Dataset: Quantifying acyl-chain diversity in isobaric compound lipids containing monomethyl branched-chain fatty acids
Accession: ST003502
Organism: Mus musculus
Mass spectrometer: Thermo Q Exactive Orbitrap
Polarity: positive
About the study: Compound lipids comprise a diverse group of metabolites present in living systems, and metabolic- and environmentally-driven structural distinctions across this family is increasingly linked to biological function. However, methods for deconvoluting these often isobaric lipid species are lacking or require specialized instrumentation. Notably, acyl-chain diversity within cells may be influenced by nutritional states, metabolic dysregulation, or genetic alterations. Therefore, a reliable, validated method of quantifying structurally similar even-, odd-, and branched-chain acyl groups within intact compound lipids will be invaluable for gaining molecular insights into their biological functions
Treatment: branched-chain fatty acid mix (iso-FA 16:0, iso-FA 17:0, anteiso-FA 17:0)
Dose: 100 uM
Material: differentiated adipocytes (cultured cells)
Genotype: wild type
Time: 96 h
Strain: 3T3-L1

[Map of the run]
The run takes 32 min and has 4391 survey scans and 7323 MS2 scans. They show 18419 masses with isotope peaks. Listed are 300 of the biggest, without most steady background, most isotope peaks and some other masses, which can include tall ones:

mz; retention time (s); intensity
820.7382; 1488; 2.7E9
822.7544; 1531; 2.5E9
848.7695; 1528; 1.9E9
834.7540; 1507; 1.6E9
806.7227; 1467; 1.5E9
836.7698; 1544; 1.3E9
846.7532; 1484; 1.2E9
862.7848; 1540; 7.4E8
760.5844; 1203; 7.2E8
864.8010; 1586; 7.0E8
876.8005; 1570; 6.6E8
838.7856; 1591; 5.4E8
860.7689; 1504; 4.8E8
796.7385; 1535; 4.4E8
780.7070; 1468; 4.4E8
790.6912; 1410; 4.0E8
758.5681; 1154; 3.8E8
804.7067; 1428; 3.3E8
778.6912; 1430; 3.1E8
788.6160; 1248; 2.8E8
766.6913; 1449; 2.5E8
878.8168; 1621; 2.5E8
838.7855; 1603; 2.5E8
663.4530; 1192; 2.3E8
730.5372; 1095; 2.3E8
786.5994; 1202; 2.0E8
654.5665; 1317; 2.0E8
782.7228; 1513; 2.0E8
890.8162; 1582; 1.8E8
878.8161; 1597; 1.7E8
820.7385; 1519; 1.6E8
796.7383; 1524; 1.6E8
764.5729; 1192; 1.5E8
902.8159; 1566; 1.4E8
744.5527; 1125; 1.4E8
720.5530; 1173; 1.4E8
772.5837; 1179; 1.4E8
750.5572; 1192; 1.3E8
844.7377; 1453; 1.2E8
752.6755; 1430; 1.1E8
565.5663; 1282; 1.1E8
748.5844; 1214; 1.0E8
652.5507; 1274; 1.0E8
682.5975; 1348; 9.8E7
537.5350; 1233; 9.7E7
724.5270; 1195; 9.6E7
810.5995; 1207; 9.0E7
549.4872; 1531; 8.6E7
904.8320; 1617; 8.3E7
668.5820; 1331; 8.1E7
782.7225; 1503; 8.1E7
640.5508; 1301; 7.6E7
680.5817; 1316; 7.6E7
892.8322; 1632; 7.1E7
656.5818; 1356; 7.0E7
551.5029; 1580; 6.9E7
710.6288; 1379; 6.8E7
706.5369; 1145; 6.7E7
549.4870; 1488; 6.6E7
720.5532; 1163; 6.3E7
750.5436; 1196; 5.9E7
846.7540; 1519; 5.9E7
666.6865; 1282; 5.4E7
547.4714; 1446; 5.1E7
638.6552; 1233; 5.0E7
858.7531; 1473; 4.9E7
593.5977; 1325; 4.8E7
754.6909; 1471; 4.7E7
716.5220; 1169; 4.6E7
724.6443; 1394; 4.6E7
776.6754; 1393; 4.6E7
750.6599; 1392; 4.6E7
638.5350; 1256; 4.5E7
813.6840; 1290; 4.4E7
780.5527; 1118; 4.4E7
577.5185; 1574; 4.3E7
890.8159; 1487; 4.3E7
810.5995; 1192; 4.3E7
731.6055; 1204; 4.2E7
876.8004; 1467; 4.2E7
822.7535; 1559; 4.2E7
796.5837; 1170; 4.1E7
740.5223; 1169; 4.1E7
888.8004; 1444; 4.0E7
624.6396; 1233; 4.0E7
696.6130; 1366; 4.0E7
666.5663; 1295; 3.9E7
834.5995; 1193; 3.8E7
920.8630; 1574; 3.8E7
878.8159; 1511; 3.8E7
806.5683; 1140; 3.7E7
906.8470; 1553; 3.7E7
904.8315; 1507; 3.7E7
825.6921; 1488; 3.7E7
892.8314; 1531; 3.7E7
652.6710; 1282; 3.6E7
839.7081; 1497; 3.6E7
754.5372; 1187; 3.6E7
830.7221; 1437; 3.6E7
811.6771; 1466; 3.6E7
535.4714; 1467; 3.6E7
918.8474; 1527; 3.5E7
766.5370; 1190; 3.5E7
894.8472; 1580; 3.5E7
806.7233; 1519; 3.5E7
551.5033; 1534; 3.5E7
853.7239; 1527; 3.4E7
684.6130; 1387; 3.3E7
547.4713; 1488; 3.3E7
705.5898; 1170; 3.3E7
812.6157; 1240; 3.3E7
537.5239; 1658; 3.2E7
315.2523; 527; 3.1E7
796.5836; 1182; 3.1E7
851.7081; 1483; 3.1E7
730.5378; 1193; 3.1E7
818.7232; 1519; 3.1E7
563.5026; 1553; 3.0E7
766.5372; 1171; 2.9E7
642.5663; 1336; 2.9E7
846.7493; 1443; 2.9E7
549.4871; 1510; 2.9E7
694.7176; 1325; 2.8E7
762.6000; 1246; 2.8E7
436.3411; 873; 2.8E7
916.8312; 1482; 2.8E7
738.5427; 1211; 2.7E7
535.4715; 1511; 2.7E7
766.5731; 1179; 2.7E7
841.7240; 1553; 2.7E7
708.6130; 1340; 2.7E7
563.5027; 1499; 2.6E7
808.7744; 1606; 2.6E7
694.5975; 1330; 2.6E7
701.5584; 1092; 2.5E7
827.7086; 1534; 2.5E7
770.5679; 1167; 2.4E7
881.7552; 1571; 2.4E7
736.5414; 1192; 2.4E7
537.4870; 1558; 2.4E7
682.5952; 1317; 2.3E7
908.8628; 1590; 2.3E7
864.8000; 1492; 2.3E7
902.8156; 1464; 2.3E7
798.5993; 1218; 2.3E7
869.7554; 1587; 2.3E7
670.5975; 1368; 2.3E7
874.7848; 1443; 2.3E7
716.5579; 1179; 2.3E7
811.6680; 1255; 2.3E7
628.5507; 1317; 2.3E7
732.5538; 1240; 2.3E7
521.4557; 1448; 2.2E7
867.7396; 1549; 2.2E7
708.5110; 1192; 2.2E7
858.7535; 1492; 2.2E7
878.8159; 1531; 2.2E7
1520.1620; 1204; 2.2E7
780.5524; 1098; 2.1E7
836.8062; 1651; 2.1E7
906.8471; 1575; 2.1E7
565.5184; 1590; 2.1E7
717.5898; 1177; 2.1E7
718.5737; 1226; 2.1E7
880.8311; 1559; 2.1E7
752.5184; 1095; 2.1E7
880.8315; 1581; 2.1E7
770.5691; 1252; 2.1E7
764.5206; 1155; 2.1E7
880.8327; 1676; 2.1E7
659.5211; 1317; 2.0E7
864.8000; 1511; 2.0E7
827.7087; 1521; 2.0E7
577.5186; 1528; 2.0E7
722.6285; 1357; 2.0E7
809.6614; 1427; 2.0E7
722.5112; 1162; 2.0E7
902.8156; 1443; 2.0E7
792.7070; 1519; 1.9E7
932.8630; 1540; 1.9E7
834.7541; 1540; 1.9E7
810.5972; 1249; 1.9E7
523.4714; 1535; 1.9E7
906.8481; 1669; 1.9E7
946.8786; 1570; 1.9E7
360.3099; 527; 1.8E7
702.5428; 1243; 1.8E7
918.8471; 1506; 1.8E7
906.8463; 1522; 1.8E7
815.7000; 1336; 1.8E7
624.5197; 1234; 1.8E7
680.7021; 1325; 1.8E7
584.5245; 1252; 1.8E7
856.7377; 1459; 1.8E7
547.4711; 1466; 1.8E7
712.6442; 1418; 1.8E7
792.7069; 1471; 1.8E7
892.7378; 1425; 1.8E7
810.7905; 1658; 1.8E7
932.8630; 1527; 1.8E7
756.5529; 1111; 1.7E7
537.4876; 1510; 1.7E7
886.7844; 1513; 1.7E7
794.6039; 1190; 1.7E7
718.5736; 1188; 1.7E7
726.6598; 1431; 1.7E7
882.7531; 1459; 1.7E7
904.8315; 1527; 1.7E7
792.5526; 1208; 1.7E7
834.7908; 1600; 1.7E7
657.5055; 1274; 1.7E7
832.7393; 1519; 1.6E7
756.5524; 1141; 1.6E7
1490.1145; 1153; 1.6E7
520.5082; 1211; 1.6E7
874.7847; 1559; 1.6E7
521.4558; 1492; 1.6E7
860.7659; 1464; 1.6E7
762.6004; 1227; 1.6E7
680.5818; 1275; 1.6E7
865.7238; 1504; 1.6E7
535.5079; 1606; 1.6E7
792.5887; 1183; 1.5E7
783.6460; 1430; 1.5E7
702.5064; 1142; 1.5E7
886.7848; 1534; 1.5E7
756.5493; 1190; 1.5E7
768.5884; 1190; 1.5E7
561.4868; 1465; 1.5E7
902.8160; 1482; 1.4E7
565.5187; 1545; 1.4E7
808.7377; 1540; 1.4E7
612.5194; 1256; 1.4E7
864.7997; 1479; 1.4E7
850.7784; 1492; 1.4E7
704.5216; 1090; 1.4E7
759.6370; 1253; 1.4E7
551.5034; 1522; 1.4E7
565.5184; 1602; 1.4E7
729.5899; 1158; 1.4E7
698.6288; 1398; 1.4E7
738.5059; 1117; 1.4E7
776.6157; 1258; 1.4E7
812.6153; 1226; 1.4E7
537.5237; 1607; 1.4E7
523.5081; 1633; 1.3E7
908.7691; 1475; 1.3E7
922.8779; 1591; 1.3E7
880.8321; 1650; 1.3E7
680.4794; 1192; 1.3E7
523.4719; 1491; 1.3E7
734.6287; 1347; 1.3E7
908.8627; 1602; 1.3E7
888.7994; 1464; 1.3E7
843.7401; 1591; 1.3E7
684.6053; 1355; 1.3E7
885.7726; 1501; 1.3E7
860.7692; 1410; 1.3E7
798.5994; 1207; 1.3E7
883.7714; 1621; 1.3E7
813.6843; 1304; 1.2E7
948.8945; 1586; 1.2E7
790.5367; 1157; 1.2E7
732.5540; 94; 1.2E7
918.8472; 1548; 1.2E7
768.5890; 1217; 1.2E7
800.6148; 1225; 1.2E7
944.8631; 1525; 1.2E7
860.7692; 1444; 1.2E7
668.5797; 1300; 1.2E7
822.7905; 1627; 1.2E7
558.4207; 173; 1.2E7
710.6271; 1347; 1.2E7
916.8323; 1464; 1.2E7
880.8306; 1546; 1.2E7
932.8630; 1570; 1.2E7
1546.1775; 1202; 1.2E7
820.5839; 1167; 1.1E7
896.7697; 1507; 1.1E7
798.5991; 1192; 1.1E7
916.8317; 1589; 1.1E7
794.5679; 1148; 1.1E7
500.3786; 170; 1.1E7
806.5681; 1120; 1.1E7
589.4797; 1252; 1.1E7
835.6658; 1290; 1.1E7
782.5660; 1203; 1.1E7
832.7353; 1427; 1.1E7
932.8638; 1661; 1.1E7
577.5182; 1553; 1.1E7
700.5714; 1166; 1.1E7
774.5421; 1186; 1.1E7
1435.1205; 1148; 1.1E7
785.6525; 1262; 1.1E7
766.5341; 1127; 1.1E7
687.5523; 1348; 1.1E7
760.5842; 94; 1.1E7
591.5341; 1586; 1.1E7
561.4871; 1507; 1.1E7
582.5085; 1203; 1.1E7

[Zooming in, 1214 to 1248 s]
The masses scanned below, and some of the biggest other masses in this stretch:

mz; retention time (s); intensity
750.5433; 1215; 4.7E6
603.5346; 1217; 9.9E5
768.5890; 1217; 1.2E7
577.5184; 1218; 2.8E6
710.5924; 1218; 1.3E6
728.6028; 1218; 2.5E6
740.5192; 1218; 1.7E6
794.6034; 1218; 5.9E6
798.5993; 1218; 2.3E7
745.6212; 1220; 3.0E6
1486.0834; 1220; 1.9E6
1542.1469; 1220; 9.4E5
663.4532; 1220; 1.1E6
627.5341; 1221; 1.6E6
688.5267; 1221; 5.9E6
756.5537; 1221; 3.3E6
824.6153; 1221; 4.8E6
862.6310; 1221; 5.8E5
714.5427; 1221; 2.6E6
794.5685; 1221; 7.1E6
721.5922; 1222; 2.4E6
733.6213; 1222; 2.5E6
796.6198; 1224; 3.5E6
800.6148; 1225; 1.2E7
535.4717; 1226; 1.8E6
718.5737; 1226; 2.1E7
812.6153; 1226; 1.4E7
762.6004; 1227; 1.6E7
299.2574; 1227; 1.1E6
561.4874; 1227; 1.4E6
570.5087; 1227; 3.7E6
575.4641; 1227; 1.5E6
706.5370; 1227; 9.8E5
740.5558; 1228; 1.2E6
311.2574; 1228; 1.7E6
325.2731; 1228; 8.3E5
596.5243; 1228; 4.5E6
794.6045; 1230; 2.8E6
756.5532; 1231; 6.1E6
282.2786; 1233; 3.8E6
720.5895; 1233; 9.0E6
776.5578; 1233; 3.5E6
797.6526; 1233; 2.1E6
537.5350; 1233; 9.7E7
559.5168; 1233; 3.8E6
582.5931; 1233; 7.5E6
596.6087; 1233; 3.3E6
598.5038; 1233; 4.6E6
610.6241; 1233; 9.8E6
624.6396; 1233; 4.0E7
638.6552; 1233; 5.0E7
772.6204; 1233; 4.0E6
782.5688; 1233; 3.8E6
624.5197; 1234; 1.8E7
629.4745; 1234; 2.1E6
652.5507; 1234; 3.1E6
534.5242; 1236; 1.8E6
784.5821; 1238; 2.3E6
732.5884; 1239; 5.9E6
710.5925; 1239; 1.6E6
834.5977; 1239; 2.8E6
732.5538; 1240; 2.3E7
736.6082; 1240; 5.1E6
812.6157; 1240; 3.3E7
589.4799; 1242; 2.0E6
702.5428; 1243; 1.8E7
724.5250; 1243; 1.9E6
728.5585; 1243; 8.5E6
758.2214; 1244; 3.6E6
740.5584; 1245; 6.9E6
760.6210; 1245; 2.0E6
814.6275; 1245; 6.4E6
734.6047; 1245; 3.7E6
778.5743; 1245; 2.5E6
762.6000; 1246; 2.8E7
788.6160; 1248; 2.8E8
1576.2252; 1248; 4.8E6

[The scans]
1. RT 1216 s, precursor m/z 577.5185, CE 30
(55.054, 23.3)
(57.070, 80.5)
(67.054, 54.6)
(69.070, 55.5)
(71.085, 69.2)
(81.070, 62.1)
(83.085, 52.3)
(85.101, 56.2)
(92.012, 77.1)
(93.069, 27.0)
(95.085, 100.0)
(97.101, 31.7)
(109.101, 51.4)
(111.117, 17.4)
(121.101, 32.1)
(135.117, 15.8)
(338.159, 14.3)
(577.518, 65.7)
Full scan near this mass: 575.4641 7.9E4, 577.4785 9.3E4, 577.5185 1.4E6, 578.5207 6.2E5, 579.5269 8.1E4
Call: Ion formula probably C37H69O4+.
Assigned peaks: m/z 577.518 C37H69O4+ precursor | m/z 135.117 C10H15+ | m/z 121.101 C9H13+ | m/z 111.117 C8H15+ | m/z 109.101 C8H13+ | m/z 97.101 C7H13+ | m/z 95.085 C7H11+ | m/z 93.069 C7H9+ | m/z 85.101 C6H13+ | m/z 83.085 C6H11+ | m/z 81.070 C6H9+ | m/z 71.085 C5H11+ | m/z 69.070 C5H9+ | m/z 67.054 C5H7+ | m/z 57.070 C4H9+ | m/z 55.054 C4H7+

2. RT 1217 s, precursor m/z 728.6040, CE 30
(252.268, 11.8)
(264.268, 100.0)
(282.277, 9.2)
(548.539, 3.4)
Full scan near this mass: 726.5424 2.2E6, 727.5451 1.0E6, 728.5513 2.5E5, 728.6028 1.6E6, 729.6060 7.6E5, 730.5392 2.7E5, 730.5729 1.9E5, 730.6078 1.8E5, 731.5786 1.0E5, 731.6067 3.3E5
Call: Lipid: HexCer 18:1;O2/18:0 (C42H81NO8, [M+H]+).
Assigned peaks: m/z 264.268 C18H34N+ | m/z 252.268 C17H34N+

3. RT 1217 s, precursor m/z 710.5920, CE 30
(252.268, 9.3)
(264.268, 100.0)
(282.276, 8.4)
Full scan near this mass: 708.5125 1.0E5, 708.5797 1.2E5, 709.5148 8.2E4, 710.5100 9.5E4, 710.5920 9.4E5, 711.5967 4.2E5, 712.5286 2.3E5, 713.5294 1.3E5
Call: Likely formula C42H81NO8 ([M+H-H2O]+, ion C42H80NO7+). (p = 0.98). Class: Sphingolipids.
Assigned peaks: m/z 264.268 C18H34N+ | m/z 252.268 C17H34N+

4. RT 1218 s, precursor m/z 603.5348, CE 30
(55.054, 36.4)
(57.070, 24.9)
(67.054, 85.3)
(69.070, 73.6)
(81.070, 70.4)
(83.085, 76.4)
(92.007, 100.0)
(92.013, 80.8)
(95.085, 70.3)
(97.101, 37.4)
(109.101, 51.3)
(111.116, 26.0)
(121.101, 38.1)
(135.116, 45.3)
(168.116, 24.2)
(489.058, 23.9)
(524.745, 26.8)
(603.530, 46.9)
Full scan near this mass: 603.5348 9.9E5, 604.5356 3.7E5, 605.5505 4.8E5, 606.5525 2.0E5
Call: Ion formula C39H71O4+; adduct and structure open. (p = 0.99). Class: Glycerolipids.
Assigned peaks: m/z 603.530 C39H71O4+ precursor | m/z 135.116 C10H15+ | m/z 121.101 C9H13+ | m/z 111.116 C8H15+ | m/z 109.101 C8H13+ | m/z 97.101 C7H13+ | m/z 95.085 C7H11+ | m/z 83.085 C6H11+ | m/z 81.070 C6H9+ | m/z 69.070 C5H9+ | m/z 67.054 C5H7+ | m/z 57.070 C4H9+ | m/z 55.054 C4H7+

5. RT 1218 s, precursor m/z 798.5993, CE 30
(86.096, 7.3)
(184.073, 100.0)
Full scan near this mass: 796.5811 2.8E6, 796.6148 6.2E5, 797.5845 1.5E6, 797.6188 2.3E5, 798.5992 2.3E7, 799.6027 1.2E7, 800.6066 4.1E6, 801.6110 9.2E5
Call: Ion formula probably C45H85NO8P+.
Assigned peaks: m/z 184.073 C5H15NO4P+ | m/z 86.096 C5H12N+

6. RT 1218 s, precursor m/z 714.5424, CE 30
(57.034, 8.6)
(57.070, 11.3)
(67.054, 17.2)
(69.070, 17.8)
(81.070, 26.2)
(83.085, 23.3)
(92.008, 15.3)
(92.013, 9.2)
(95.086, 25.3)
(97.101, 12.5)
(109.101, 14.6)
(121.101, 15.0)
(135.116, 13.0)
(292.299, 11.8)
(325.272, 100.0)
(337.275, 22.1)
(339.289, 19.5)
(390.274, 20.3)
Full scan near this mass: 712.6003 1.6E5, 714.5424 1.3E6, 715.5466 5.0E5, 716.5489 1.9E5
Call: Likely formula C40H76NO7P ([M+H]+, ion C40H77NO7P+). (p = 0.98).
Assigned peaks: m/z 390.274 C24H38O4+• | m/z 339.289 C21H39O3+ | m/z 337.275 C24H35N+• | m/z 325.272 C20H37O3+ | m/z 292.299 C20H38N+ | m/z 135.116 C10H15+ | m/z 121.101 C9H13+ | m/z 109.101 C8H13+ | m/z 97.101 C7H13+ | m/z 95.086 C7H11+ | m/z 83.085 C6H11+ | m/z 81.070 C6H9+ | m/z 69.070 C5H9+ | m/z 67.054 C5H7+ | m/z 57.070 C4H9+ | m/z 57.034 C3H5O+

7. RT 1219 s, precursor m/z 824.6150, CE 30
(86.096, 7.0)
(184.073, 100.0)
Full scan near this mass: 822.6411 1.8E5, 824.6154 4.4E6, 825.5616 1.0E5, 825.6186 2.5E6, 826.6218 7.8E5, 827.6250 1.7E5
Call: Likely formula C47H86NO8P ([M+H]+, ion C47H87NO8P+). (p = 1.00).
Assigned peaks: m/z 184.073 C5H15NO4P+ | m/z 86.096 C5H12N+

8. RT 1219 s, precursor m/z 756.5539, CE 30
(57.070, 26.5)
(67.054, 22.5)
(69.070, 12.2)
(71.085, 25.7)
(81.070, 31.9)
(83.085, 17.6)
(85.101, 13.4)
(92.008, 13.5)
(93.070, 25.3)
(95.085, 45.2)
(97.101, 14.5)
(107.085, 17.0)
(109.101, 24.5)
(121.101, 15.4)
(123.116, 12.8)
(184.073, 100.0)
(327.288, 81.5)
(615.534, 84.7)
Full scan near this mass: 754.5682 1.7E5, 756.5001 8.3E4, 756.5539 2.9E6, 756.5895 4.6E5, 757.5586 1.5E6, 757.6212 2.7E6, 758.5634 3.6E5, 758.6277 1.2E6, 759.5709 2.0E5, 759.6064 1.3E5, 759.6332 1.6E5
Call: Ion formula C42H79NO8P+; adduct and structure open. (p = 0.93).
Assigned peaks: m/z 615.534 C40H71O4+ (C2H8NO4P lost) | m/z 327.288 C20H39O3+ | m/z 184.073 C5H15NO4P+ | m/z 123.116 C9H15+ | m/z 121.101 C9H13+ | m/z 109.101 C8H13+ | m/z 107.085 C8H11+ | m/z 97.101 C7H13+ | m/z 95.085 C7H11+ | m/z 93.070 C7H9+ | m/z 85.101 C6H13+ | m/z 83.085 C6H11+ | m/z 81.070 C6H9+ | m/z 71.085 C5H11+ | m/z 69.070 C5H9+ | m/z 67.054 C5H7+ | m/z 57.070 C4H9+

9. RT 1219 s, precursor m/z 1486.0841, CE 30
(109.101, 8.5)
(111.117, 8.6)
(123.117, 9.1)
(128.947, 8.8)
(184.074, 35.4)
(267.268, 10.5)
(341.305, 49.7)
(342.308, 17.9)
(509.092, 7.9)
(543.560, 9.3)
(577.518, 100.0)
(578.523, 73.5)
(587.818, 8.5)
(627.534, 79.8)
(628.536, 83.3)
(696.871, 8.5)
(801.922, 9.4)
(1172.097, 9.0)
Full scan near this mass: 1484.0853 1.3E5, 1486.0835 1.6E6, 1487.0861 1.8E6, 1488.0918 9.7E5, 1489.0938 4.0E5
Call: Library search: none. Formula: undetermined. Small ions: 111.117 C8H15+, 109.101 C8H13+.

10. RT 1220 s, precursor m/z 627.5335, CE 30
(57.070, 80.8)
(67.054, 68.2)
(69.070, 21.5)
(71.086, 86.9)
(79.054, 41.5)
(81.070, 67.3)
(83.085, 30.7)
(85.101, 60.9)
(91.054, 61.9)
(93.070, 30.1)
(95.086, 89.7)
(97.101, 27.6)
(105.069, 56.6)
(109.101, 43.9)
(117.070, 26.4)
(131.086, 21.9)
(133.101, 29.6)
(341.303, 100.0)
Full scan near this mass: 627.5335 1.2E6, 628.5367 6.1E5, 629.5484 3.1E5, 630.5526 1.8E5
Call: Ion formula probably C41H71O4+. (p = 0.51).
Assigned peaks: m/z 341.303 C21H41O3+ | m/z 133.101 C10H13+ | m/z 131.086 C10H11+ | m/z 117.070 C9H9+ | m/z 109.101 C8H13+ | m/z 105.069 C8H9+ | m/z 97.101 C7H13+ | m/z 95.086 C7H11+ | m/z 93.070 C7H9+ | m/z 91.054 C7H7+ | m/z 85.101 C6H13+ | m/z 83.085 C6H11+ | m/z 81.070 C6H9+ | m/z 79.054 C6H7+ | m/z 71.086 C5H11+ | m/z 69.070 C5H9+ | m/z 67.054 C5H7+ | m/z 57.070 C4H9+

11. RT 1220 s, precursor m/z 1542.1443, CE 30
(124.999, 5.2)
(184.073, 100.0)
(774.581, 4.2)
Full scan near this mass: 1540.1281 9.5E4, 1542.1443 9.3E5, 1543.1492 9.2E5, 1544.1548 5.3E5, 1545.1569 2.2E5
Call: Probably PC 34:1, C42H82NO8P, as [2M+Na]+. This ion alone may not settle the call. (p = 0.85)

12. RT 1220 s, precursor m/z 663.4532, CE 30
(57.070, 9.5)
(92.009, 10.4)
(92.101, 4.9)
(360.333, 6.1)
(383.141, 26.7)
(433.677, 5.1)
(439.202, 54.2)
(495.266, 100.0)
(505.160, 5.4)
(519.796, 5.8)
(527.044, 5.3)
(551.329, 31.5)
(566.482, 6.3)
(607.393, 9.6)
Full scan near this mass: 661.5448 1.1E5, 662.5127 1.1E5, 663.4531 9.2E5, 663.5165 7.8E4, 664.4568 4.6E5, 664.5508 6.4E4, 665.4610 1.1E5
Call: [M+H]+ of C42H63O4P, probably Tris(2,4-di-tert-butylphenyl)phosphate, CC(C)(C)c1ccc(OP(=O)(Oc2ccc(C(C)(C)C)cc2C(C)(C)C)Oc2ccc(C(C)(C)C)cc2C(C)(C)C)c(C(C)(C)C)c1. (p = 0.76).
Possible structures for C42H63O4P [M+H]+ (probability): 76% Tris(2,4-di-tert-butylphenyl)phosphate, CC(C)(C)c1ccc(OP(=O)(Oc2ccc(C(C)(C)C)cc2C(C)(C)C)Oc2ccc(C(C)(C)C)cc2C(C)(C)C)c(C(C)(C)C)c1 | 4% tris(3,5-ditert-butylphenyl) phosphate, CC(C)(C)c1cc(OP(=O)(Oc2cc(C(C)(C)C)cc(C(C)(C)C)c2)Oc2cc(C(C)(C)C)cc(C(C)(C)C)c2)cc(C(C)(C)C)c1 | 20% not listed
Assigned peaks: m/z 551.329 C34H48O4P+ (C8H16 lost) | m/z 495.266 C30H40O4P+ (C12H24 lost) | m/z 439.202 C26H32O4P+ | m/z 57.070 C4H9+ (piece *C(C)(C)C)

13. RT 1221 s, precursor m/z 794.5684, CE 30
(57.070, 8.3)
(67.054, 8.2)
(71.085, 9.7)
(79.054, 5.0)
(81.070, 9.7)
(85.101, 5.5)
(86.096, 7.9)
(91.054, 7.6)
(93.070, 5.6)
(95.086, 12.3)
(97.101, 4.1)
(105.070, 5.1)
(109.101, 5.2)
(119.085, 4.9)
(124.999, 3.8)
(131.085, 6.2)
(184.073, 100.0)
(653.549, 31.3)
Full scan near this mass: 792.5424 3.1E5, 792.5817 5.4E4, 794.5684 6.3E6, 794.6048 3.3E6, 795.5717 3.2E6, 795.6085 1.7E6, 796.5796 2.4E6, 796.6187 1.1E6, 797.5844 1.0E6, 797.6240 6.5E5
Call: Ion formula C45H81NO8P+; adduct and structure open. (p = 0.95).
Assigned peaks: m/z 653.549 C43H73O4+ (C2H8NO4P lost) | m/z 184.073 C5H15NO4P+ | m/z 131.085 C10H11+ | m/z 119.085 C9H11+ | m/z 109.101 C8H13+ | m/z 105.070 C8H9+ | m/z 97.101 C7H13+ | m/z 95.086 C7H11+ | m/z 93.070 C7H9+ | m/z 91.054 C7H7+ | m/z 86.096 C5H12N+ | m/z 85.101 C6H13+ | m/z 81.070 C6H9+ | m/z 79.054 C6H7+ | m/z 71.085 C5H11+ | m/z 67.054 C5H7+ | m/z 57.070 C4H9+

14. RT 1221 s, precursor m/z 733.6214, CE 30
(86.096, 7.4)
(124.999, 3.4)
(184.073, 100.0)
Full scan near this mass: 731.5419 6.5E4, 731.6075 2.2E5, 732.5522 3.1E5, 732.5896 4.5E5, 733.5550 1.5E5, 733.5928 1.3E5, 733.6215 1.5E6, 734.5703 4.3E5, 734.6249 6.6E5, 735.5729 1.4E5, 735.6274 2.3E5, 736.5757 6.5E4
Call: [M+H]+ of SM 36:0;O2, C41H85N2O6P (rule-based lipid annotation).
Assigned peaks: m/z 184.073 C5H15NO4P+ | m/z 86.096 C5H12N+

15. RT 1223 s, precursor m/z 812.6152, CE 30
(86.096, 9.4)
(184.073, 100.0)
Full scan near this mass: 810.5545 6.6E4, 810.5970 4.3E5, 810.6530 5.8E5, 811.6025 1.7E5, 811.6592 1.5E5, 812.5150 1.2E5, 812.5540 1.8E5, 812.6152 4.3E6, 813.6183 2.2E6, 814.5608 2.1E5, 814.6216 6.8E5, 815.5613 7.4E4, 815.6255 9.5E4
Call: [M+H]+ of PC 38:3, C46H86NO8P. (p = 0.98).
Assigned peaks: m/z 184.073 C5H15NO4P+ | m/z 86.096 C5H12N+

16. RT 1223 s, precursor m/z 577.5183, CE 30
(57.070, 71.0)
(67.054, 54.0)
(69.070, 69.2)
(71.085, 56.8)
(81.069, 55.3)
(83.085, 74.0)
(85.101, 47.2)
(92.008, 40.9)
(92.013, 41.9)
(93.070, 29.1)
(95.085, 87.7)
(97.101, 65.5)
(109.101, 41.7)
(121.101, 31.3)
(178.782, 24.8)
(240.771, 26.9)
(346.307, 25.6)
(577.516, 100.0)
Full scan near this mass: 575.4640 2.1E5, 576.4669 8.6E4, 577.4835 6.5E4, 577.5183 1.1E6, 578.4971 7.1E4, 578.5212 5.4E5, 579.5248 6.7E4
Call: Ion formula C37H69O4+; adduct and structure open. (p = 1.00).
Assigned peaks: m/z 577.516 C37H69O4+ precursor | m/z 121.101 C9H13+ | m/z 109.101 C8H13+ | m/z 97.101 C7H13+ | m/z 95.085 C7H11+ | m/z 93.070 C7H9+ | m/z 85.101 C6H13+ | m/z 83.085 C6H11+ | m/z 81.069 C6H9+ | m/z 71.085 C5H11+ | m/z 69.070 C5H9+ | m/z 67.054 C5H7+ | m/z 57.070 C4H9+

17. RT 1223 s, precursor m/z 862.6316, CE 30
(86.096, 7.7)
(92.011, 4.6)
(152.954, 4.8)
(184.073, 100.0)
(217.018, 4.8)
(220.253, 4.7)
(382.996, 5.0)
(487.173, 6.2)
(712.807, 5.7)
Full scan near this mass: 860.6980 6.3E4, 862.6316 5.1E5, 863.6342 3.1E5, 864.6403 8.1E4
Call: Level 3: PC 42:6 | C50H88NO8P | [M+H]+.
Assigned peaks: m/z 184.073 C5H15NO4P+ | m/z 86.096 C5H12N+

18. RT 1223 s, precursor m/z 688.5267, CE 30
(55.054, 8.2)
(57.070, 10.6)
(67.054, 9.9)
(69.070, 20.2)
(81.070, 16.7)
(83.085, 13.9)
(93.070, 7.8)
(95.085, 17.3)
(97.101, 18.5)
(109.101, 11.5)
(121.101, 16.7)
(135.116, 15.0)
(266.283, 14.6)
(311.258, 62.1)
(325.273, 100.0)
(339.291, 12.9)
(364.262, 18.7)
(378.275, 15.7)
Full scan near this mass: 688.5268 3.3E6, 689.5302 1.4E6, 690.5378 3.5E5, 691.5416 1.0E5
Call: Ion formula C38H75NO7P+; adduct and structure open. (p = 1.00). Class: Glycerophospholipids.
Assigned peaks: m/z 378.275 C19H41NO4P+ | m/z 364.262 C25H34NO+ | m/z 339.291 C24H37N+• | m/z 325.273 C20H37O3+ | m/z 311.258 C19H35O3+ | m/z 266.283 C18H36N+ | m/z 135.116 C10H15+ | m/z 121.101 C9H13+ | m/z 109.101 C8H13+ | m/z 97.101 C7H13+ | m/z 95.085 C7H11+ | m/z 93.070 C7H9+ | m/z 83.085 C6H11+ | m/z 81.070 C6H9+ | m/z 69.070 C5H9+ | m/z 67.054 C5H7+ | m/z 57.070 C4H9+ | m/z 55.054 C4H7+

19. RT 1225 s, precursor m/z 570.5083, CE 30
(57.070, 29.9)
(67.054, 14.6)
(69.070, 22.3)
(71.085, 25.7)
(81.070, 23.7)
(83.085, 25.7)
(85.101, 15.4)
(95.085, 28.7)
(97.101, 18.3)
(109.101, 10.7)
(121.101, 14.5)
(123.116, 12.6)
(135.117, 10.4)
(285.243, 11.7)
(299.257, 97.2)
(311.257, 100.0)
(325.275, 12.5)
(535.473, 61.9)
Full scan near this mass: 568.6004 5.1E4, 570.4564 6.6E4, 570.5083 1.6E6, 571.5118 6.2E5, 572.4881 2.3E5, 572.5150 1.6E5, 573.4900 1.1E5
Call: Lipid: DG 15:0_16:1 (C34H64O5, [M+NH4]+).
Assigned peaks: m/z 535.473 C34H63O4+ (H2O + NH3 lost) | m/z 311.257 C19H35O3+ | m/z 299.257 C18H35O3+ | m/z 135.117 C10H15+ | m/z 123.116 C9H15+ | m/z 121.101 C9H13+ | m/z 109.101 C8H13+ | m/z 97.101 C7H13+ | m/z 95.085 C7H11+ | m/z 85.101 C6H13+ | m/z 83.085 C6H11+ | m/z 81.070 C6H9+ | m/z 71.085 C5H11+ | m/z 69.070 C5H9+ | m/z 67.054 C5H7+ | m/z 57.070 C4H9+

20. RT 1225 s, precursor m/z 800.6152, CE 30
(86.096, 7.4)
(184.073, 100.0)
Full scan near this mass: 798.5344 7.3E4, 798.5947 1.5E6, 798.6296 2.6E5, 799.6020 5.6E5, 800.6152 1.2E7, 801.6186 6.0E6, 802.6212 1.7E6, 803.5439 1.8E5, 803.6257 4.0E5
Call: Ion formula C45H87NO8P+; adduct and structure open. (p = 1.00).
Assigned peaks: m/z 184.073 C5H15NO4P+ | m/z 86.096 C5H12N+

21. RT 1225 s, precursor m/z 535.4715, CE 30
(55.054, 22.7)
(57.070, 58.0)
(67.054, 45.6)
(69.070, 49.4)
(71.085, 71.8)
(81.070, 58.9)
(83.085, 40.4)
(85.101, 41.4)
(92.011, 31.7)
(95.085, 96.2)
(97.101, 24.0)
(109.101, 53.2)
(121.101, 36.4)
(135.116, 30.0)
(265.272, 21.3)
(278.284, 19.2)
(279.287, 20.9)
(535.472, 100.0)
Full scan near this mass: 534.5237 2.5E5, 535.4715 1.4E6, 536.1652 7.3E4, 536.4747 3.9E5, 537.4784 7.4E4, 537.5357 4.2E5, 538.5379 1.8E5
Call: Likely formula C34H64O5 ([M+H-H2O]+, ion C34H63O4+). (p = 0.79).
Assigned peaks: m/z 535.472 C34H63O4+ precursor | m/z 135.116 C10H15+ | m/z 121.101 C9H13+ | m/z 109.101 C8H13+ | m/z 97.101 C7H13+ | m/z 95.085 C7H11+ | m/z 85.101 C6H13+ | m/z 83.085 C6H11+ | m/z 81.070 C6H9+ | m/z 71.085 C5H11+ | m/z 69.070 C5H9+ | m/z 67.054 C5H7+ | m/z 57.070 C4H9+ | m/z 55.054 C4H7+

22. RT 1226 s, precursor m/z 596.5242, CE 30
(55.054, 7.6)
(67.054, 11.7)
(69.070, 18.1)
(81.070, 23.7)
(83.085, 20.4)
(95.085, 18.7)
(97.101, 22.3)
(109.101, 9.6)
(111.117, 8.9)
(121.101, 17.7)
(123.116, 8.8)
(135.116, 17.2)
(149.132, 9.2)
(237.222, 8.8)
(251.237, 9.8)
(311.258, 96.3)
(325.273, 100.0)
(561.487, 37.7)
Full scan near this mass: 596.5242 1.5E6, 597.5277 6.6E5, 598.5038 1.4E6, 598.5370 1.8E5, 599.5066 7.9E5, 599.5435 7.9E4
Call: Level 3: DG 16:1_17:1 | C36H66O5 | [M+NH4]+.
Assigned peaks: m/z 561.487 C36H65O4+ (H2O + NH3 lost) | m/z 325.273 C20H37O3+ | m/z 311.258 C19H35O3+ | m/z 149.132 C11H17+ | m/z 135.116 C10H15+ | m/z 123.116 C9H15+ | m/z 121.101 C9H13+ | m/z 111.117 C8H15+ | m/z 109.101 C8H13+ | m/z 97.101 C7H13+ | m/z 95.085 C7H11+ | m/z 83.085 C6H11+ | m/z 81.070 C6H9+ | m/z 69.070 C5H9+ | m/z 67.054 C5H7+ | m/z 55.054 C4H7+

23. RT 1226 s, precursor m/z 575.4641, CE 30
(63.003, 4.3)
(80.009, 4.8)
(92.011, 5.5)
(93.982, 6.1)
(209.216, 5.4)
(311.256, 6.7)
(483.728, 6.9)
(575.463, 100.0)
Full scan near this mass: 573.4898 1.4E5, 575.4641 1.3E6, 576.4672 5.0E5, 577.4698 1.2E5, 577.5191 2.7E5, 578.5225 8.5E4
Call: Appears at about the same time as scan 19, and together they fit one molecule, C34H64O5, as [M+NH4]+ there and [M+Na]+ here. So this ion is probably C34H64NaO5+.

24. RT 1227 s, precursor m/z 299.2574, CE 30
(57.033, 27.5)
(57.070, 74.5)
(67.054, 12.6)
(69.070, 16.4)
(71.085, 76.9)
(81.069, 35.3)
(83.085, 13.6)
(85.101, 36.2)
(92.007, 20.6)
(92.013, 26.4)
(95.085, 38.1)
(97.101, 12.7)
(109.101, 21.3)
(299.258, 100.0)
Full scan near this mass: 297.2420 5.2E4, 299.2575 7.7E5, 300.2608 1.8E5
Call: Elutes with scan 19, whose fragments include this mass, so it may be a piece broken off in the ion source. Going by this scan only: Ion formula C18H35O3+; adduct and structure open. (p = 1.00).
Assigned peaks: m/z 299.258 C18H35O3+ precursor | m/z 109.101 C8H13+ (C10H22O3 lost) | m/z 97.101 C7H13+ | m/z 95.085 C7H11+ | m/z 85.101 C6H13+ | m/z 83.085 C6H11+ | m/z 81.069 C6H9+ | m/z 71.085 C5H11+ | m/z 69.070 C5H9+ | m/z 67.054 C5H7+ | m/z 57.070 C4H9+ | m/z 57.033 C3H5O+

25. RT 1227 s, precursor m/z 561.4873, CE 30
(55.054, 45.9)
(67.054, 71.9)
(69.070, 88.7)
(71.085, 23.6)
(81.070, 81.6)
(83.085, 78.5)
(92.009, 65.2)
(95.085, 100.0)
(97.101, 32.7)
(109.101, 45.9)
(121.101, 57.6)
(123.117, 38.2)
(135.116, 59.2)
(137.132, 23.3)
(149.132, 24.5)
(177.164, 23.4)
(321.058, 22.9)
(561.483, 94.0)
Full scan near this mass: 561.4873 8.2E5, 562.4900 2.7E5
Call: Ion formula probably C36H65O4+.
Assigned peaks: m/z 561.483 C36H65O4+ precursor | m/z 177.164 C13H21+ | m/z 149.132 C11H17+ | m/z 137.132 C10H17+ | m/z 135.116 C10H15+ | m/z 123.117 C9H15+ | m/z 121.101 C9H13+ | m/z 109.101 C8H13+ | m/z 97.101 C7H13+ | m/z 95.085 C7H11+ | m/z 83.085 C6H11+ | m/z 81.070 C6H9+ | m/z 71.085 C5H11+ | m/z 69.070 C5H9+ | m/z 67.054 C5H7+ | m/z 55.054 C4H7+

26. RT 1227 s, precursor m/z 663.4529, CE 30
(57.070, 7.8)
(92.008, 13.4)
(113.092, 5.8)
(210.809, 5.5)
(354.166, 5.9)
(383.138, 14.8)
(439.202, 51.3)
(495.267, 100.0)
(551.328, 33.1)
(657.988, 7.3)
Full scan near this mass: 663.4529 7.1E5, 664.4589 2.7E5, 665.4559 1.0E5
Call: [M+H]+ of C42H63O4P, probably Tris(2,4-di-tert-butylphenyl)phosphate, CC(C)(C)c1ccc(OP(=O)(Oc2ccc(C(C)(C)C)cc2C(C)(C)C)Oc2ccc(C(C)(C)C)cc2C(C)(C)C)c(C(C)(C)C)c1.

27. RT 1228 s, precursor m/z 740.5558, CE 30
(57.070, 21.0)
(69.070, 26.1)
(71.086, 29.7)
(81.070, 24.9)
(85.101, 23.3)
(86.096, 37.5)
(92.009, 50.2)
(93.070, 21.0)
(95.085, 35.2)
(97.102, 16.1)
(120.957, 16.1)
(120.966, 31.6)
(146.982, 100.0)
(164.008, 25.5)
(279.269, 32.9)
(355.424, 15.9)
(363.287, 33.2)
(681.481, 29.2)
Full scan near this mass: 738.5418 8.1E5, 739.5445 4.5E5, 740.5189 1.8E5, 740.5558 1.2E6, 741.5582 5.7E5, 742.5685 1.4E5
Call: Likely formula C40H80NO7P ([M+Na]+, ion C40H80NNaO7P+). A better scan would help confirm this. (p = 0.87).
Assigned peaks: m/z 681.481 C37H71NaO7P+ (C3H9N lost) | m/z 363.287 C21H40NaO3+ | m/z 279.269 C19H35O+ | m/z 164.008 C2H8NNaO4P+ | m/z 146.982 C2H5NaO4P+ | m/z 97.102 C7H13+ | m/z 95.085 C7H11+ | m/z 93.070 C7H9+ | m/z 86.096 C5H12N+ | m/z 85.101 C6H13+ | m/z 81.070 C6H9+ | m/z 71.086 C5H11+ | m/z 69.070 C5H9+ | m/z 57.070 C4H9+

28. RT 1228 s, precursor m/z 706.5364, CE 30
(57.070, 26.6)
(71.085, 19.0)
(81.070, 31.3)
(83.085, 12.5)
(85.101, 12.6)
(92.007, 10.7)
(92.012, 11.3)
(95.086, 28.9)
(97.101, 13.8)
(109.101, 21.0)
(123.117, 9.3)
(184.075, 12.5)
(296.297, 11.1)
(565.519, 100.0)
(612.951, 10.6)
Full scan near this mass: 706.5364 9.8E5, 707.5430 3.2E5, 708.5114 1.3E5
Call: Ion formula C38H77NO8P+; adduct and structure open. (p = 0.98).
Assigned peaks: m/z 565.519 C36H69O4+ (C2H8NO4P lost) | m/z 123.117 C9H15+ | m/z 109.101 C8H13+ | m/z 97.101 C7H13+ | m/z 95.086 C7H11+ | m/z 85.101 C6H13+ | m/z 83.085 C6H11+ | m/z 81.070 C6H9+ | m/z 71.085 C5H11+ | m/z 57.070 C4H9+

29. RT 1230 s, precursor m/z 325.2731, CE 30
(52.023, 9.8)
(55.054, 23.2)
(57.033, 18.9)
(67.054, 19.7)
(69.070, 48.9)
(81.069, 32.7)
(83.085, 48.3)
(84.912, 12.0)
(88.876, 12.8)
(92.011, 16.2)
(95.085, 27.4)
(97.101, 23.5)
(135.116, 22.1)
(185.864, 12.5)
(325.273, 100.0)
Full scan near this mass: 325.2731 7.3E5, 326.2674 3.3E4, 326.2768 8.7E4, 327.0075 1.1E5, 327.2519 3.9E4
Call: Comes out with scan 22, whose fragments include this mass, so it may be a piece formed before the scan. From this scan alone: Ion formula C20H37O3+; adduct and structure open. (p = 0.98).
Assigned peaks: m/z 325.273 C20H37O3+ precursor | m/z 135.116 C10H15+ (C10H22O3 lost) | m/z 97.101 C7H13+ | m/z 95.085 C7H11+ | m/z 83.085 C6H11+ | m/z 81.069 C6H9+ | m/z 69.070 C5H9+ | m/z 67.054 C5H7+ | m/z 57.033 C3H5O+ | m/z 55.054 C4H7+

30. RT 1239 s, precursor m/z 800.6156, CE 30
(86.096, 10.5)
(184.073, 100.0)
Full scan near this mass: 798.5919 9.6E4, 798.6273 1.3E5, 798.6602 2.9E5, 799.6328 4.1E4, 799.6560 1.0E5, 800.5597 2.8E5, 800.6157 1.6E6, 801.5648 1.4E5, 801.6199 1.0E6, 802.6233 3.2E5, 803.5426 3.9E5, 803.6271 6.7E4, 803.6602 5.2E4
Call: Ion formula C45H87NO8P+; adduct and structure open. (p = 1.00). Class: Glycerophospholipids.
Assigned peaks: m/z 184.073 C5H15NO4P+ | m/z 86.096 C5H12N+

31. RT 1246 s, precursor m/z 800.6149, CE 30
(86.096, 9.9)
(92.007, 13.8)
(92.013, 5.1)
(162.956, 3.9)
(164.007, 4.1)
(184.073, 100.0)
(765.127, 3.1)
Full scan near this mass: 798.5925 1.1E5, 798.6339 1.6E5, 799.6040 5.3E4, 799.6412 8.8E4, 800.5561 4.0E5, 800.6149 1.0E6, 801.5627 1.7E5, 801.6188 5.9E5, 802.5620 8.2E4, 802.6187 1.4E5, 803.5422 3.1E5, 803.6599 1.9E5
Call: Ion formula C45H87NO8P+; adduct and structure open. (p = 0.98).
Assigned peaks: m/z 184.073 C5H15NO4P+ | m/z 86.096 C5H12N+

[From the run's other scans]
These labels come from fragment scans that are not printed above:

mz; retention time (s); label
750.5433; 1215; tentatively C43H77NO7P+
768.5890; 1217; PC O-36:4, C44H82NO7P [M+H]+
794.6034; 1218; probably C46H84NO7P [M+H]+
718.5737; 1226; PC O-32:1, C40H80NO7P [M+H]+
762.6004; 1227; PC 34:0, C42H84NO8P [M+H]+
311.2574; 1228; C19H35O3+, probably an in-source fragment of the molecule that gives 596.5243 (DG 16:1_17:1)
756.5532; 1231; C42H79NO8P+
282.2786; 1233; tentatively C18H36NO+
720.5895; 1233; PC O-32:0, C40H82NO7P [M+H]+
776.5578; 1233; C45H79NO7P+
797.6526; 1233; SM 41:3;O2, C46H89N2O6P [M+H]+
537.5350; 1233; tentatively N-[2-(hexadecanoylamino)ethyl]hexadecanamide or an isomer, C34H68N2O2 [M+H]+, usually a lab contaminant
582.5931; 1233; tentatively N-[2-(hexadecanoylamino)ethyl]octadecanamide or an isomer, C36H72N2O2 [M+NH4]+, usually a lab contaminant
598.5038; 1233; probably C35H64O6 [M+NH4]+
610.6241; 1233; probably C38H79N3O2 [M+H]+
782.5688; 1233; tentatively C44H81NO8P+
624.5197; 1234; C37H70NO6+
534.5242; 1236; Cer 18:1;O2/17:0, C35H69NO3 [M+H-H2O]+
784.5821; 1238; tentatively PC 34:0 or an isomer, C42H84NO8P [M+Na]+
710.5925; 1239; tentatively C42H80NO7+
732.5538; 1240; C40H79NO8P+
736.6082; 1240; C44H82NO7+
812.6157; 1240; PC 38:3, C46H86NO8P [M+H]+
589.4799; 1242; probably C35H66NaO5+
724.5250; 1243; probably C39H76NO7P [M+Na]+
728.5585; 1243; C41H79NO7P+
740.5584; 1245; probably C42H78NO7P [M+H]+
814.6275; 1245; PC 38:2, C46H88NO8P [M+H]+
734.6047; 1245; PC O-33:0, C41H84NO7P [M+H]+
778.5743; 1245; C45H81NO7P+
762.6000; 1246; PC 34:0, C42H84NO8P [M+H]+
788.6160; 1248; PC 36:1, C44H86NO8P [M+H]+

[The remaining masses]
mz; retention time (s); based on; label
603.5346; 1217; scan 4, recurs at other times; C39H71O4+ (perhaps background, or a peak's tail)
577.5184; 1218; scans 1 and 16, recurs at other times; tentatively C37H69O4+ (perhaps background, or a peak's tail)
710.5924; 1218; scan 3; probably C42H81NO8 [M+H-H2O]+
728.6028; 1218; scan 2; HexCer 18:1;O2/18:0, C42H81NO8 [M+H]+
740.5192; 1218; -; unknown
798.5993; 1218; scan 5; tentatively C45H85NO8P+
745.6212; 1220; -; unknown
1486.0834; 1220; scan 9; unknown
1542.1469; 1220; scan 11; likely PC 34:1, C42H82NO8P [2M+Na]+
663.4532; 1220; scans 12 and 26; likely Tris(2,4-di-tert-butylphenyl)phosphate, C42H63O4P [M+H]+, usually a lab contaminant
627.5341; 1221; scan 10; tentatively C41H71O4+
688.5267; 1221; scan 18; C38H75NO7P+
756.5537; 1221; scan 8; C42H79NO8P+
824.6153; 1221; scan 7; probably C47H86NO8P [M+H]+
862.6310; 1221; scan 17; PC 42:6, C50H88NO8P [M+H]+
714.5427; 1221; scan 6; probably C40H76NO7P [M+H]+
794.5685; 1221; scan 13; C45H81NO8P+
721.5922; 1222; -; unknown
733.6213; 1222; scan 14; SM 36:0;O2, C41H85N2O6P [M+H]+
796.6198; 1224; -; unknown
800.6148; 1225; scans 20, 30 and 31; C45H87NO8P+
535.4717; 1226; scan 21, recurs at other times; probably C34H64O5 [M+H-H2O]+ (perhaps background, or a peak's tail)
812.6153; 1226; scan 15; PC 38:3, C46H86NO8P [M+H]+
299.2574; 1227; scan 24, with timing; C18H35O3+, probably an in-source fragment of the molecule that gives 570.5087 (DG 15:0_16:1)
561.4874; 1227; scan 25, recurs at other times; tentatively C36H65O4+ (perhaps background, or a peak's tail)
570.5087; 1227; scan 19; DG 15:0_16:1, C34H64O5 [M+NH4]+
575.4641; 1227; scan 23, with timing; probably [M+Na]+ of the molecule that gives 570.5087 (DG 15:0_16:1)
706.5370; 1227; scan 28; C38H77NO8P+
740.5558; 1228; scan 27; probably C40H80NO7P [M+Na]+
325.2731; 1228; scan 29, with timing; C20H37O3+, probably an in-source fragment of the molecule that gives 596.5243 (DG 16:1_17:1)
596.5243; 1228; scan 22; DG 16:1_17:1, C36H66O5 [M+NH4]+
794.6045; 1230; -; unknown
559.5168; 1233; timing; probably [M+Na]+ of the molecule that gives 537.5350 (tentatively N-[2-(hexadecanoylamino)ethyl]hexadecanamide or an isomer), usually a lab contaminant
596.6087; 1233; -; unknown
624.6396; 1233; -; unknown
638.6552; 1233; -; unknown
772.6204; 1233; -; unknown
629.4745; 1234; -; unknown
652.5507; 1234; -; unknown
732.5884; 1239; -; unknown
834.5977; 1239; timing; probably [M+Na]+ of the molecule that gives 812.6157 (PC 38:3)
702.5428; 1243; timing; probably [M+H]+ of the molecule that gives 724.5250 (C39H76NO7P)
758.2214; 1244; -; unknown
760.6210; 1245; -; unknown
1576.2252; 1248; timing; probably [2M+H]+ of the molecule that gives 788.6160 (PC 36:1)

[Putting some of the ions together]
- At 1227 s, 3 masses probably come from one molecule, DG 15:0_16:1 (C34H64O5): 570.5087 [M+NH4]+, 575.4641 [M+Na]+ and 299.2574 fragment.
- At 1228 s, 3 masses probably come from one molecule, DG 16:1_17:1 (C36H66O5): 596.5243 [M+NH4]+, 311.2574 fragment and 325.2731 fragment.
- At 1233 s, 2 masses probably come from one molecule, tentatively N-[2-(hexadecanoylamino)ethyl]hexadecanamide or an isomer (C34H68N2O2), usually a lab contaminant: 537.5350 [M+H]+ and 559.5168 [M+Na]+.
- At 1240 s, 2 masses probably come from one molecule, PC 38:3 (C46H86NO8P): 812.6157 [M+H]+ and 834.5977 [M+Na]+.
- At 1243 s, 2 masses probably come from one molecule, C39H76NO7P: 724.5250 [M+Na]+ and 702.5428 [M+H]+.
- At 1248 s, 2 masses probably come from one molecule, PC 36:1 (C44H86NO8P): 788.6160 [M+H]+ and 1576.2252 [2M+H]+.